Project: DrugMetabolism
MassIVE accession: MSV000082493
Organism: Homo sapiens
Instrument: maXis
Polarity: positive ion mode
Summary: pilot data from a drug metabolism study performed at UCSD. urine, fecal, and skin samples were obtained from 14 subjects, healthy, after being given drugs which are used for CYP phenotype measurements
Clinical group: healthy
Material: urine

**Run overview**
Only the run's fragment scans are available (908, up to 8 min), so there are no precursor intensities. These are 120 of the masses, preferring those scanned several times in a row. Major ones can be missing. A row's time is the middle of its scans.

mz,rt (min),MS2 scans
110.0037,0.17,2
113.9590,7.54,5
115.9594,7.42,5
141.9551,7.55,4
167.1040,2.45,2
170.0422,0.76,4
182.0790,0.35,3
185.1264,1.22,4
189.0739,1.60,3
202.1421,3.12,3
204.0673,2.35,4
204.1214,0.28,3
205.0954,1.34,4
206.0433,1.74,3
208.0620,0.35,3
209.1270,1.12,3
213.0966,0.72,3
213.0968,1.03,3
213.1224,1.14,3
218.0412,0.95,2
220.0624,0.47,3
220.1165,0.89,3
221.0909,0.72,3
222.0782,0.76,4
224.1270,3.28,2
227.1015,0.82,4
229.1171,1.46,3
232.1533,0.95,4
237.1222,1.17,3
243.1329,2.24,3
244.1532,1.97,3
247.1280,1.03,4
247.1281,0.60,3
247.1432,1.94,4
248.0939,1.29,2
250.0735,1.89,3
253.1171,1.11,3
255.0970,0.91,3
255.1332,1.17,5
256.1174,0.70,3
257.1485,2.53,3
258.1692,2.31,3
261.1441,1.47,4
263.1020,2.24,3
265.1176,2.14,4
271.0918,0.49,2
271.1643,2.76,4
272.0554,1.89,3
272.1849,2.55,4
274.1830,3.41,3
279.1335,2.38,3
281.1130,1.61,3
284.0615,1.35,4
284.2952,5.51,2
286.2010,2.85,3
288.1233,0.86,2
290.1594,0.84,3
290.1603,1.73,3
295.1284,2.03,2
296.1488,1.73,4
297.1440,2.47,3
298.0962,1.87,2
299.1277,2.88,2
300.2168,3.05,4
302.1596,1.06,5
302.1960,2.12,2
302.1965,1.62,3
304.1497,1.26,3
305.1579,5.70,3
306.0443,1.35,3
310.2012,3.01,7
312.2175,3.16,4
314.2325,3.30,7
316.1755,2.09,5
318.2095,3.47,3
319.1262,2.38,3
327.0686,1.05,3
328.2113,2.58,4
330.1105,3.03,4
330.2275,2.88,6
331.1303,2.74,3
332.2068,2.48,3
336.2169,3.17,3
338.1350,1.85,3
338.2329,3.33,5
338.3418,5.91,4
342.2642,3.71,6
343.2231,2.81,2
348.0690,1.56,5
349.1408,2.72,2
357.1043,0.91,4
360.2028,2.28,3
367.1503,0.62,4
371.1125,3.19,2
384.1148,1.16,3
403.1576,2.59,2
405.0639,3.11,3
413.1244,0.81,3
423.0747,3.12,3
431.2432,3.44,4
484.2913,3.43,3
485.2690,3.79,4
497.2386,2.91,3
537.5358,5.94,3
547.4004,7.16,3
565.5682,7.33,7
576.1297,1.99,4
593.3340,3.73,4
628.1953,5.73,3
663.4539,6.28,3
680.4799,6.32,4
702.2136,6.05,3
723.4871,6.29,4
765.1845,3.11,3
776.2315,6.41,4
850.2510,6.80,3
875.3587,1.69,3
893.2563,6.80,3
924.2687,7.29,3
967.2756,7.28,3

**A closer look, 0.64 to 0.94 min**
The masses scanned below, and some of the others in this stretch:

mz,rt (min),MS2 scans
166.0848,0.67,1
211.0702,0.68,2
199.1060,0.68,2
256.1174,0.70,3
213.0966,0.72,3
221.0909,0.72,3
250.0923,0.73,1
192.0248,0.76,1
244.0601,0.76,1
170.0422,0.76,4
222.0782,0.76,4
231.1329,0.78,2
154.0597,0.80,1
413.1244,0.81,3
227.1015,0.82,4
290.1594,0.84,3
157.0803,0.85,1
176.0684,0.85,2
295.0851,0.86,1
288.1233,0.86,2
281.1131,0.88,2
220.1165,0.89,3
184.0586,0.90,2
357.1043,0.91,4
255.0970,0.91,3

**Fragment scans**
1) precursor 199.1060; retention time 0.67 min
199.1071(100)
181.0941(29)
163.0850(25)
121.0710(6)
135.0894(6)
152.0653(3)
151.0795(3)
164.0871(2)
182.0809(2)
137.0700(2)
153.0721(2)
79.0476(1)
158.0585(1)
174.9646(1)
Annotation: Composition C9H15N2O3+; not identified further. A better scan would help confirm this.

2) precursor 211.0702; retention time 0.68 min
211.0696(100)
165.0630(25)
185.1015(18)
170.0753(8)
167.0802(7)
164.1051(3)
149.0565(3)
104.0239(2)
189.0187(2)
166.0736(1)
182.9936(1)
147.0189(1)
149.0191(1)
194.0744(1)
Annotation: Composition C9H11N2O4+; not identified further. A better scan would help confirm this.

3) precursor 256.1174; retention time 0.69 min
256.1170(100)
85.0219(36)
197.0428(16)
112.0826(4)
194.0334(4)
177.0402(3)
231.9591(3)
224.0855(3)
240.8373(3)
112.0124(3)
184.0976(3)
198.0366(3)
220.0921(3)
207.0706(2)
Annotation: Neutral losses: C3H9N to 197.0428. No formula scored well. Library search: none.

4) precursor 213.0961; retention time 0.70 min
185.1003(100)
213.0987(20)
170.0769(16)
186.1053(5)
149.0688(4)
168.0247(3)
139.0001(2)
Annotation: Best ion formula, uncertain: C8H13N4O3+. A better scan would help confirm this.

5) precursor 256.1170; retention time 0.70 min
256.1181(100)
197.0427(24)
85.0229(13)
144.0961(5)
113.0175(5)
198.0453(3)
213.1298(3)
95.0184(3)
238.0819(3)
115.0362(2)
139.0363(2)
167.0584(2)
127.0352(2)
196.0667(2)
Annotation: Neutral losses: C3H9N to 197.0427. No formula scored well. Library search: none.

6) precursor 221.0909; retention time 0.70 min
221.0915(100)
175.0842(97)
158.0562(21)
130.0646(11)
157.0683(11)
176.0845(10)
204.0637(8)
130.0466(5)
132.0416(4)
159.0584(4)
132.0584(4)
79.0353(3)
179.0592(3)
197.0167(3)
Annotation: [M+H]+ of C11H12N2O3; best candidate, uncertain: Oxindolylalanine, NC(CC1C(=O)Nc2ccccc21)C(=O)O. A better scan would help confirm this. Estimated probability 0.63.
Candidates for C11H12N2O3 [M+H]+, with the chance of each:
- Oxindolylalanine, NC(CC1C(=O)Nc2ccccc21)C(=O)O, p=63%
- something else, p=37%
Peak formulas, by exact mass:
- 130.0646 = C9H8N+ loss of C2H5NO3
- 175.0842 = C10H11N2O+ loss of CH2O2
- 204.0637 = C11H10NO3+ loss of NH3
- 221.0915 = C11H13N2O3+ precursor

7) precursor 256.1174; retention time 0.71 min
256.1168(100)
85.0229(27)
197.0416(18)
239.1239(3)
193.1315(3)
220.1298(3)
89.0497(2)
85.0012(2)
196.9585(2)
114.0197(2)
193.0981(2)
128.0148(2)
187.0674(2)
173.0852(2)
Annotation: Neutral losses: C3H9N to 197.0416. Small ions: 114.0197 C4H4NO3+. No formula scored well. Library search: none.

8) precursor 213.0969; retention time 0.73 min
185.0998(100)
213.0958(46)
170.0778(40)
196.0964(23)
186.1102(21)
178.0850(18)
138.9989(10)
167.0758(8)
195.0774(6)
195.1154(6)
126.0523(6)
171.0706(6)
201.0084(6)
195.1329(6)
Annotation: Composition C8H13N4O3+; not identified further. A better scan would help confirm this.

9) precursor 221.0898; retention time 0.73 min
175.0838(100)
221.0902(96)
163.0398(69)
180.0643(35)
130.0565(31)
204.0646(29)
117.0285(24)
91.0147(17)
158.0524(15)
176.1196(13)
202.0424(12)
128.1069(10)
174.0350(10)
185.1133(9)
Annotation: Composition C11H13N2O3+; not identified further. A better scan would help confirm this. Estimated probability 0.98.
Peak formulas, by exact mass:
- 117.0285 = C3H5N2O3+ loss of C8H8
- 163.0398 = C9H7O3+ loss of C2H6N2
- 180.0643 = C9H10NO3+ loss of C2H3N
- 204.0646 = C11H10NO3+ loss of NH3
- 221.0902 = C11H13N2O3+ precursor

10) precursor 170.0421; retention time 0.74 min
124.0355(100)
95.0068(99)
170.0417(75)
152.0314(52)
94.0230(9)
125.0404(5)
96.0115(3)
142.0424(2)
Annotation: Neutral losses: H2O to 152.0314, CH2O2 to 124.0355. No formula scored well. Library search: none.

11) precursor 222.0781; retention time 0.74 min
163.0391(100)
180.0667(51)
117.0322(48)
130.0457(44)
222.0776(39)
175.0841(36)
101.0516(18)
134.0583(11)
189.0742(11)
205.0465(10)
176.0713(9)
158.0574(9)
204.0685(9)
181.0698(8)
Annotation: Best ion formula, uncertain: C8H16NO4S+. Estimated probability 0.68.
Peak formulas, by exact mass:
- 117.0322 = C8H5O+
- 134.0583 = C8H8NO+
- 176.0713 = C7H14NO2S+ loss of CH2O2
- 180.0667 = C6H14NO3S+ loss of C2H2O
- 204.0685 = C8H14NO3S+ loss of H2O
- 222.0776 = C8H16NO4S+ precursor

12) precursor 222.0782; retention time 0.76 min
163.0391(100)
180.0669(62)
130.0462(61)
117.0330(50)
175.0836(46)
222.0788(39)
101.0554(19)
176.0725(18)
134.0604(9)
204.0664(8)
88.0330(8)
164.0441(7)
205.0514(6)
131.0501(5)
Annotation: Best ion formula, uncertain: C8H16NO4S+.

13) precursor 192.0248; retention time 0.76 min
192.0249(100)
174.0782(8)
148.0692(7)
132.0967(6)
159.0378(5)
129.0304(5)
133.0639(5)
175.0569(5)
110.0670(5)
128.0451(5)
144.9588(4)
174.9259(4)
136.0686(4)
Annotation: Composition C7H7NNaO4+; not identified further. Another ion of the same compound would help confirm this.

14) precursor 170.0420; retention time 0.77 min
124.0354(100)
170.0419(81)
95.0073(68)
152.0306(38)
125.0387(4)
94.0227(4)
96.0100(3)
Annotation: Neutral losses: H2O to 152.0306, CH2O2 to 124.0354. No formula scored well. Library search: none.

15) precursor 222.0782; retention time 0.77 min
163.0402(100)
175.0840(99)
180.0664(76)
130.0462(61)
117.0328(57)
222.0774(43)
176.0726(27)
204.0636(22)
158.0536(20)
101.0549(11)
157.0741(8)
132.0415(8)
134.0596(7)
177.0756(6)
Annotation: [M+H]+ of C8H15NO4S; best candidate, uncertain: N-Acetyl-S- (3-hydroxypropyl)-cysteine, CC(=O)NC(CSCCCO)C(=O)O. Estimated probability 0.56.
Candidates for C8H15NO4S [M+H]+, with the chance of each:
- N-Acetyl-S- (3-hydroxypropyl)-cysteine, CC(=O)NC(CSCCCO)C(=O)O, p=56%
- something else, p=44%
Peak formulas, by exact mass:
- 117.0328 = C8H5O+
- 134.0596 = C8H8NO+
- 163.0402 = C6H11O3S+ loss of C2H5NO
- 176.0726 = C7H14NO2S+ loss of CH2O2
- 180.0664 = C6H14NO3S+ loss of C2H2O
- 222.0774 = C8H16NO4S+ precursor

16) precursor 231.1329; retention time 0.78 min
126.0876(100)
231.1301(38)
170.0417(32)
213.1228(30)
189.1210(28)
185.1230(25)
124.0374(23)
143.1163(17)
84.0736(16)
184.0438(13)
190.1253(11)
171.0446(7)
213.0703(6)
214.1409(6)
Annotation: Best ion formula, uncertain: C10H19N2O4+. A better scan would help confirm this. Much of the strong signal is not assigned to this ion.

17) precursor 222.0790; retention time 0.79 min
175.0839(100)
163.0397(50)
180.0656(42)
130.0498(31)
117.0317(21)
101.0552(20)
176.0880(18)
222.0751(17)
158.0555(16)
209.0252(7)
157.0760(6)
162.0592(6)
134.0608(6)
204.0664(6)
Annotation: [M+H]+ of C8H15NO4S; best candidate, uncertain: N-Acetyl-S- (3-hydroxypropyl)-cysteine, CC(=O)NC(CSCCCO)C(=O)O. Estimated probability 0.56.
Candidates for C8H15NO4S [M+H]+, with the chance of each:
- N-Acetyl-S- (3-hydroxypropyl)-cysteine, CC(=O)NC(CSCCCO)C(=O)O, p=56%
- something else, p=44%
Peak formulas, by exact mass:
- 117.0317 = C8H5O+
- 130.0498 = C5H8NO3+ loss of C3H8OS
- 134.0608 = C8H8NO+
- 162.0592 = C6H12NO2S+ loss of C2H4O2
- 204.0664 = C8H14NO3S+ loss of H2O

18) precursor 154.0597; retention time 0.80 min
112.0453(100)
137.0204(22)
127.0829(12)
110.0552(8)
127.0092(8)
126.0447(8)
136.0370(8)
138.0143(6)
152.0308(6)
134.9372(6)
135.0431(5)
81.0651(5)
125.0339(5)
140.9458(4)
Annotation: Composition C6H8N3O2+; not identified further. A better scan would help confirm this.

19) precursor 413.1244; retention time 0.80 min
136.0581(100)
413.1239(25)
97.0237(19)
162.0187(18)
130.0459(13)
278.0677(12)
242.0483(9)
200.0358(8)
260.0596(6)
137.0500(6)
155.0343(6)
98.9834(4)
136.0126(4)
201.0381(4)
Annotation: C15H21N6O6S+; most likely C15H20N6O6S as [M+H]+. No structure assigned. A better scan would help confirm this. Estimated probability 0.90.
Candidates for C15H20N6O6S [M+H]+, with the chance of each:
- CC(=O)NC(CSCC1OC(n2cnc3c(N)ncnc32)C(O)C1O)C(=O)O (in silico), p=19%
- something else, p=81%
Peak formulas, by exact mass:
- 200.0358 = C8H10NO3S+
- 242.0483 = C10H12NO4S+ loss of C5H9N5O2
- 413.1239 = C15H21N6O6S+ precursor

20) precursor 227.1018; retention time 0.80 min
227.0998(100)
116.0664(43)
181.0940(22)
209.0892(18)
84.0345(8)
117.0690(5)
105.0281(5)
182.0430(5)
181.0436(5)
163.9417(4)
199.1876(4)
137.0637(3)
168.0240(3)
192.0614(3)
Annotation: Best ion formula, uncertain: C10H15N2O4+.

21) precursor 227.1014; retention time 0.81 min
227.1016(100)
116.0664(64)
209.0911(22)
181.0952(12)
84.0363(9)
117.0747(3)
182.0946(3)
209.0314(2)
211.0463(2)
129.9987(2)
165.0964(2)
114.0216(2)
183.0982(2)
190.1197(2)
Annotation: Composition C10H15N2O4+; not identified further.

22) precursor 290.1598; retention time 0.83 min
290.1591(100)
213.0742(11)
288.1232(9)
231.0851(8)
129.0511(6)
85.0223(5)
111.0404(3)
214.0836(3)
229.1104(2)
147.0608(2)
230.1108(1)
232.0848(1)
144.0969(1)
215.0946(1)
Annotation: Composition C13H24NO6+; not identified further. A better scan would help confirm this.

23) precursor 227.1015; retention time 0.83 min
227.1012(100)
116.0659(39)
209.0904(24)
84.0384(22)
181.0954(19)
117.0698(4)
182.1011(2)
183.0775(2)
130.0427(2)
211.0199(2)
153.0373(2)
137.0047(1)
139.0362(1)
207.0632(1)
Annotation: Composition C10H15N2O4+; not identified further. A better scan would help confirm this.

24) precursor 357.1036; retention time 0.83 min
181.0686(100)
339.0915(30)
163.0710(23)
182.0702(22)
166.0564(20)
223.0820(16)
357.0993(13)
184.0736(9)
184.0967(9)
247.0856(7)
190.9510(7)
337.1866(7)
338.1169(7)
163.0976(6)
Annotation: Neutral losses: H2O to 339.0915, C6H8O6 to 181.0686. Candidate ion formulas, none certain: C13H17N4O8+, score 0.54. The first would be C13H16N4O8 as [M+H]+. If C13H17N4O8+: assigned ions: 339.0915 C13H15N4O7+, 184.0967 C9H14NO3+, 163.0976 C8H11N4+, 163.0710 C5H11N2O4+. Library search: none.

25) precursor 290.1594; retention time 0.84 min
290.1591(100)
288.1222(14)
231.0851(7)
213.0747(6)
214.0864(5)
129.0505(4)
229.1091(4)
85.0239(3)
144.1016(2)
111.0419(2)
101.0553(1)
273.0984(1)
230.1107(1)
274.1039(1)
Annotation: Best ion formula, uncertain: C13H24NO6+. A better scan would help confirm this.

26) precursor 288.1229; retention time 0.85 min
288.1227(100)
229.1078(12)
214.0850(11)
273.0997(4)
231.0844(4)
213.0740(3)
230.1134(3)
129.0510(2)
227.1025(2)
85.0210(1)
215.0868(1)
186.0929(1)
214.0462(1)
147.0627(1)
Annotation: C16H18NO4+; most likely C16H17NO4 as [M+H]+. No structure assigned. A better scan would help confirm this. Estimated probability 0.78.
Candidates for C16H17NO4 [M+H]+, with the chance of each:
- Noroxymorphone, O=C1CCC2(O)C3Cc4ccc(O)c5c4C2(CCN3)C1O5, p=18%
- COC(=O)C12CC(C)=CC(Cc3nc(OC)ccc31)C2=O, p=3%
- C=C1CC2Cc3nc(OC)ccc3C(C(=O)OC)(C1)C2=O, p=3%
- something else, p=76%
Peak formulas, by exact mass:
- 214.0850 = C13H12NO2+ loss of C3H6O2
- 288.1227 = C16H18NO4+ precursor

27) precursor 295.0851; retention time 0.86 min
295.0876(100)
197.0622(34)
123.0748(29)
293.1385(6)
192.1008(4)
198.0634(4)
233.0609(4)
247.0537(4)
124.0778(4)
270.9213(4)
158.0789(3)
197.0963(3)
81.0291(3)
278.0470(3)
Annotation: Candidate ion formulas, none certain: C12H15N4O3S+, score 0.27. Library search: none.

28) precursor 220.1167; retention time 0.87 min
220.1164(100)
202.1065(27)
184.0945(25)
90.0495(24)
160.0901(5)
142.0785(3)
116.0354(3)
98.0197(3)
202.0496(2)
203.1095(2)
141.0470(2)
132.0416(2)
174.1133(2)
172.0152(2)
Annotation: C9H18NO5+; most likely C9H17NO5 as [M+H]+. No structure assigned. Estimated probability 0.71.
Candidates for C9H17NO5 [M+H]+, with the chance of each:
- pantothenic acid, CC(C)(CO)C(O)C(=O)NCCC(=O)O, p=26%
- Hyacinthacine c4, CC1C(O)C(O)C2C(O)C(O)C(CO)N12, p=12%
- something else, p=62%
Peak formulas, by exact mass:
- 116.0354 = C4H6NO3+ loss of C5H12O2
- 174.1133 = C8H16NO3+ loss of CH2O2
- 184.0945 = C9H14NO3+ loss of 2 H2O
- 202.1065 = C9H16NO4+ loss of H2O
- 220.1164 = C9H18NO5+ precursor

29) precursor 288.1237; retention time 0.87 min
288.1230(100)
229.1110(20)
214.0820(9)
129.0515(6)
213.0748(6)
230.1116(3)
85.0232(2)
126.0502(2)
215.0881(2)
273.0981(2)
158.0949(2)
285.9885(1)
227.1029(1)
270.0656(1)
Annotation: C16H18NO4+; most likely C16H17NO4 as [M+H]+. No structure assigned.

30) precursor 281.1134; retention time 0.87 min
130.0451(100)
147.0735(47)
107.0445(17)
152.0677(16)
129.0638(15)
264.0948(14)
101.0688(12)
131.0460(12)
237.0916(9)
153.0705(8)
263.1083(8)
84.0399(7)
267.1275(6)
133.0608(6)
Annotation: C13H17N2O5+; most likely C13H16N2O5 as [M+H]+. No structure assigned. Much of the strong signal is not assigned to this ion.

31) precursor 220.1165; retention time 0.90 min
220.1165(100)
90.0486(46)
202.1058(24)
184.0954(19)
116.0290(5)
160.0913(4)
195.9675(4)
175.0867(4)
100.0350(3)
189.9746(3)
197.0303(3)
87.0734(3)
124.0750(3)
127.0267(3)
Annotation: Best ion formula, uncertain: C9H18NO5+.

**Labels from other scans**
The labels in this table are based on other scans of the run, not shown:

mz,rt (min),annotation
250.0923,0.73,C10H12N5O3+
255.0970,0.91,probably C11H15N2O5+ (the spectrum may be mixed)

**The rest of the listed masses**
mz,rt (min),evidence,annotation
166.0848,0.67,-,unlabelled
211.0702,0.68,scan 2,probably C9H11N2O4+
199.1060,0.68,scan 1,probably C9H15N2O3+
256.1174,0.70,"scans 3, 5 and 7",unlabelled
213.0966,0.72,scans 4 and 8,tentatively C8H13N4O3+
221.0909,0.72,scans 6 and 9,"tentatively Oxindolylalanine, C11H12N2O3 [M+H]+"
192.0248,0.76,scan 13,probably C7H7NNaO4+
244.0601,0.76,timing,probably [M+Na]+ of the molecule that gives 222.0782 (tentatively N-Acetyl-S- (3-hydroxypropyl)-cysteine)
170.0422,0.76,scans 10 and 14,unlabelled
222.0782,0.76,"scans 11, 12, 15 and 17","tentatively N-Acetyl-S- (3-hydroxypropyl)-cysteine, C8H15NO4S [M+H]+"
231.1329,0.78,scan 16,tentatively C10H19N2O4+ (the spectrum may be mixed)
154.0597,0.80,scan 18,probably C6H8N3O2+
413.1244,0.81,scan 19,probably C15H20N6O6S [M+H]+
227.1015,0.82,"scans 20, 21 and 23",tentatively C10H15N2O4+
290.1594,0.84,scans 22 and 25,probably C13H24NO6+
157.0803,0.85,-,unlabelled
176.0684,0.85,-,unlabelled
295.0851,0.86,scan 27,unlabelled
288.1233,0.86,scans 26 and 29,probably C16H17NO4 [M+H]+
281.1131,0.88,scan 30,probably C13H16N2O5 [M+H]+ (the spectrum may be mixed)
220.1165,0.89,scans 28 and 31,probably C9H17NO5 [M+H]+
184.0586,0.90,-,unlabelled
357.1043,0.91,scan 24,unlabelled

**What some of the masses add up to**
- At 0.76 min, 2 masses probably come from one molecule, tentatively N-Acetyl-S- (3-hydroxypropyl)-cysteine (C8H15NO4S): 222.0782 [M+H]+ and 244.0601 [M+Na]+.